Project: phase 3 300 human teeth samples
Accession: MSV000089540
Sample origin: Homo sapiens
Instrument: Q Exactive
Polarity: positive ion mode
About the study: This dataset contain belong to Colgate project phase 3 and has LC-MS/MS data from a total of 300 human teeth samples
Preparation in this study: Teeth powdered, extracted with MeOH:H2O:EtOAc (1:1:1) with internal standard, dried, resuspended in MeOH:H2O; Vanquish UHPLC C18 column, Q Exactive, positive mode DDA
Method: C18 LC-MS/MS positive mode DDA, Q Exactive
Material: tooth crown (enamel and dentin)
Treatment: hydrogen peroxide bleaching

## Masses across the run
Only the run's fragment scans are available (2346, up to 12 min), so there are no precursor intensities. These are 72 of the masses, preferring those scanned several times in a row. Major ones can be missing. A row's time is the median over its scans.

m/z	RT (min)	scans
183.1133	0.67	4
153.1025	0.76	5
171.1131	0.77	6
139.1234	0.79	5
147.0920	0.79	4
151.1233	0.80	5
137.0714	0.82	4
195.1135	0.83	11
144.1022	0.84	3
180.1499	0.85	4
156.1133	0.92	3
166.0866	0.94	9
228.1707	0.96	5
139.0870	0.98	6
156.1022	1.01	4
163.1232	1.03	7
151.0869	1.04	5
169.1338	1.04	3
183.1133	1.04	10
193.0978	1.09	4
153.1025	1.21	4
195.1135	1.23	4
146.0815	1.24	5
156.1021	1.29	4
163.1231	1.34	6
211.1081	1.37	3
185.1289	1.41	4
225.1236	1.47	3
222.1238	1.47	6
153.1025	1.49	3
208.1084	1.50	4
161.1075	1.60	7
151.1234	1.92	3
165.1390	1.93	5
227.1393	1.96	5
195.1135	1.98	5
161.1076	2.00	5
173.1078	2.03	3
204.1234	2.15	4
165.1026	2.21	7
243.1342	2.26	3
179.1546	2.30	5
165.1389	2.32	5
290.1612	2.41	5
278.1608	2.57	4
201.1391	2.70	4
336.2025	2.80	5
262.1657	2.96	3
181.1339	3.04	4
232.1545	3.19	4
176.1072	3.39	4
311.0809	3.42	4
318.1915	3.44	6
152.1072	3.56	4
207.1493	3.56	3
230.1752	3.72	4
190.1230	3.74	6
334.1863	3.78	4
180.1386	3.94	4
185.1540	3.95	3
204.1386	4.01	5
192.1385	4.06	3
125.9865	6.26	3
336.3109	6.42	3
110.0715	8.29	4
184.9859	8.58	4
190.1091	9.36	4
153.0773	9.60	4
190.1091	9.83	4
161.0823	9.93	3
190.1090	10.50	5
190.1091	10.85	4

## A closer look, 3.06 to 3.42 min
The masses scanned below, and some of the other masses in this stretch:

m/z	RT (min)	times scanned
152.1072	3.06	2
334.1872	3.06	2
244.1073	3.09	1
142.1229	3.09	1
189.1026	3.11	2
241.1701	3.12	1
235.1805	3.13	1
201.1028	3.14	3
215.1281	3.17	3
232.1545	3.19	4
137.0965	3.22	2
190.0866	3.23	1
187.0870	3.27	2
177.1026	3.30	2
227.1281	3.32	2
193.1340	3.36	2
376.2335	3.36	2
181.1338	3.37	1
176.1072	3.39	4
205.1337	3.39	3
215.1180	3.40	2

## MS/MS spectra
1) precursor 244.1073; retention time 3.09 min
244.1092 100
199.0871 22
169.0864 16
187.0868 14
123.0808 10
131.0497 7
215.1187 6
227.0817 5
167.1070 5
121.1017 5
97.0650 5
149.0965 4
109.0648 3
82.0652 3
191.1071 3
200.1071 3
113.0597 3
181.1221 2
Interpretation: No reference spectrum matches. No confident formula. Losses from the precursor: NH3 to 227.0817, CH3NO to 199.0871. By mass alone: 169.0864 C9H13O3+, 149.0965 C10H13O+, 123.0808 C8H11O+, 121.1017 C9H13+, 113.0597 C6H9O2+, 109.0648 C7H9O+, 97.0650 C6H9O+, 82.0652 C5H8N+.

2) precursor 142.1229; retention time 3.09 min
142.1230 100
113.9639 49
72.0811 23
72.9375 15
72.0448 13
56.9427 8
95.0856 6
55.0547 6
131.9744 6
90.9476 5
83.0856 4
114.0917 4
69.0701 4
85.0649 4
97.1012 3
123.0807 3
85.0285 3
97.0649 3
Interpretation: Likely formula C8H15NO ([M+H]+, ion C8H16NO+).

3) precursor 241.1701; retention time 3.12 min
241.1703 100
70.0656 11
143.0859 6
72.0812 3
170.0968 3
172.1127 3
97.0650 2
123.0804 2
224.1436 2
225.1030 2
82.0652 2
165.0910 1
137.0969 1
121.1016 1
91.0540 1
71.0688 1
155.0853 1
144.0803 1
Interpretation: Likely formula C16H20N2 ([M+H]+, ion C16H21N2+).
Fragment ions: m/z 70.0656 C4H8N+; m/z 72.0812 C4H10N+; m/z 82.0652 C5H8N+; m/z 91.0540 C7H7+; m/z 121.1016 C9H13+; m/z 143.0859 C11H11+ loss of C5H10N2; m/z 144.0803 C10H10N+ loss of C6H11N; m/z 155.0853 C12H11+ loss of C4H10N2; m/z 170.0968 C12H12N+ loss of C4H9N; m/z 172.1127 C12H14N+ loss of C4H7N; m/z 224.1436 C16H18N+ loss of NH3; m/z 241.1703 C16H21N2+ precursor

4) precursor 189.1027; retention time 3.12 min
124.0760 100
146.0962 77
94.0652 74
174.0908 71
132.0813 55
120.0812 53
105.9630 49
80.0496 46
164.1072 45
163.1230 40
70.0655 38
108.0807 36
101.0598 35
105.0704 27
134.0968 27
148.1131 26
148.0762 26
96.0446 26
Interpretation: The ion is C11H13N2O+. This scan alone may not settle the call.
Fragment ions: m/z 70.0655 C4H8N+; m/z 80.0496 C5H6N+; m/z 94.0652 C6H8N+ loss of C5H5NO; m/z 96.0446 C5H6NO+ loss of C6H7N; m/z 105.0704 C8H9+ loss of C3H4N2O; m/z 108.0807 C7H10N+ loss of C4H3NO; m/z 120.0812 C8H10N+ loss of C3H3NO; m/z 124.0760 C7H10NO+ loss of C4H3N; m/z 132.0813 C9H10N+ loss of C2H3NO; m/z 134.0968 C9H12N+ loss of C2HNO; m/z 146.0962 C10H12N+ loss of HNCO; m/z 148.0762 C9H10NO+ loss of C2H3N

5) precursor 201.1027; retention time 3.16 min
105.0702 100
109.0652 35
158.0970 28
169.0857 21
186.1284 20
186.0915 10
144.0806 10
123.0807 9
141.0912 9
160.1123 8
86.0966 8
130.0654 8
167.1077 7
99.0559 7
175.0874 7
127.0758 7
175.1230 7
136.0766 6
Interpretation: Tentative composition C12H13N2O+. This scan alone may not settle the call.
Fragment ions: m/z 99.0559 C4H7N2O+; m/z 105.0702 C8H9+ loss of C4H4N2O; m/z 109.0652 C7H9O+ loss of C5H4N2; m/z 123.0807 C8H11O+ loss of C4H2N2; m/z 130.0654 C9H8N+ loss of C3H5NO; m/z 136.0766 C8H10NO+ loss of C4H3N; m/z 144.0806 C10H10N+ loss of C2H3NO; m/z 158.0970 C11H12N+ loss of HNCO; m/z 175.0874 C10H11N2O+ loss of C2H2

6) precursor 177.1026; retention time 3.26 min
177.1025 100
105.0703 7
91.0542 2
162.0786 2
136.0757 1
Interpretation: The ion is C10H13N2O+.
Fragment ions: m/z 91.0542 C7H7+ loss of C3H6N2O; m/z 105.0703 C8H9+ loss of C2H4N2O; m/z 136.0757 C8H10NO+ loss of C2H3N; m/z 162.0786 C9H10N2O+•; m/z 177.1025 C10H13N2O+ precursor

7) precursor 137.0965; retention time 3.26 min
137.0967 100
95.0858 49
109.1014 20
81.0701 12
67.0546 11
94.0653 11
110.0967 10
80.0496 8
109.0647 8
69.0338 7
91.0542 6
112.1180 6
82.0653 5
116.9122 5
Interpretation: The ion is C9H13O+.
Fragment ions: m/z 67.0546 C5H7+ loss of C4H6O; m/z 69.0338 C4H5O+ loss of C5H8; m/z 81.0701 C6H9+ loss of C3H4O; m/z 91.0542 C7H7+ loss of C2H6O; m/z 95.0858 C7H11+ loss of C2H2O; m/z 109.0647 C7H9O+ loss of C2H4; m/z 109.1014 C8H13+ loss of CO; m/z 137.0967 C9H13O+ precursor

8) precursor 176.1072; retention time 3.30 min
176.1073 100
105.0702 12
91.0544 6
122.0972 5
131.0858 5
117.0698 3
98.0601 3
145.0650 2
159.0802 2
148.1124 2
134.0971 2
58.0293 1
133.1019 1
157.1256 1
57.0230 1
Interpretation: The ion is C11H14NO+.
Fragment ions: m/z 58.0293 C2H4NO+; m/z 91.0544 C7H7+ loss of C4H7NO; m/z 98.0601 C5H8NO+ loss of C6H6; m/z 105.0702 C8H9+ loss of C3H5NO; m/z 117.0698 C9H9+ loss of C2H5NO; m/z 122.0972 C8H12N+ loss of C3H2O; m/z 131.0858 C10H11+ loss of CH3NO; m/z 133.1019 C10H13+ loss of HNCO; m/z 134.0971 C9H12N+ loss of C2H2O; m/z 145.0650 C10H9O+ loss of CH5N; m/z 148.1124 C10H14N+ loss of CO; m/z 159.0802 C11H11O+ loss of NH3; m/z 176.1073 C11H14NO+ precursor

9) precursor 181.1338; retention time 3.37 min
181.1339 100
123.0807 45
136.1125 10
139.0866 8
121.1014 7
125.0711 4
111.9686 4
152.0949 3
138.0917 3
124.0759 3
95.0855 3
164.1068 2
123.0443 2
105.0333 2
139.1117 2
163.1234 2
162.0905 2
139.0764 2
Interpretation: The ion is C10H17N2O+.
Fragment ions: m/z 95.0855 C7H11+ loss of C3H6N2O; m/z 121.1014 C9H13+ loss of CH4N2O; m/z 123.0807 C8H11O+ loss of C2H6N2; m/z 124.0759 C7H10NO+ loss of C3H7N; m/z 125.0711 C6H9N2O+ loss of C4H8; m/z 136.1125 C9H14N+ loss of CH3NO; m/z 138.0917 C8H12NO+ loss of C2H5N; m/z 139.0866 C7H11N2O+ loss of C3H6; m/z 139.1117 C9H15O+ loss of CH2N2; m/z 163.1234 C10H15N2+ loss of H2O; m/z 164.1068 C10H14NO+ loss of NH3; m/z 181.1339 C10H17N2O+ precursor

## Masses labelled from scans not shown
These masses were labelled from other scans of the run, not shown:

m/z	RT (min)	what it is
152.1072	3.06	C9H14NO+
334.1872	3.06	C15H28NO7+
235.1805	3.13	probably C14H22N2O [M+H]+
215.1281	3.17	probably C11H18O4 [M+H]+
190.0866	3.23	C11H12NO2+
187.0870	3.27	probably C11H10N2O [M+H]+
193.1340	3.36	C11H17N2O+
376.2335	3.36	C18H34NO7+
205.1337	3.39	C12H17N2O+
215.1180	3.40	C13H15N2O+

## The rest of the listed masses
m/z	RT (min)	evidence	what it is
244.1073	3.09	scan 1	unknown
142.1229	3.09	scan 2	probably C8H15NO [M+H]+
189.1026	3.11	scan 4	probably C11H13N2O+
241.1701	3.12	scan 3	probably C16H20N2 [M+H]+
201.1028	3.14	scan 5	tentatively C12H13N2O+
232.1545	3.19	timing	probably [M+NH4]+ of the molecule that gives 215.1281 (C11H18O4)
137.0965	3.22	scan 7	C9H13O+
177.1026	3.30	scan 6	C10H13N2O+
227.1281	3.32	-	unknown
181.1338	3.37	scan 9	C10H17N2O+
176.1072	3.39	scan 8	C11H14NO+

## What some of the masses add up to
- At 3.17 min, 2 masses probably come from one molecule, C11H18O4: 215.1281 [M+H]+ and 232.1545 [M+NH4]+.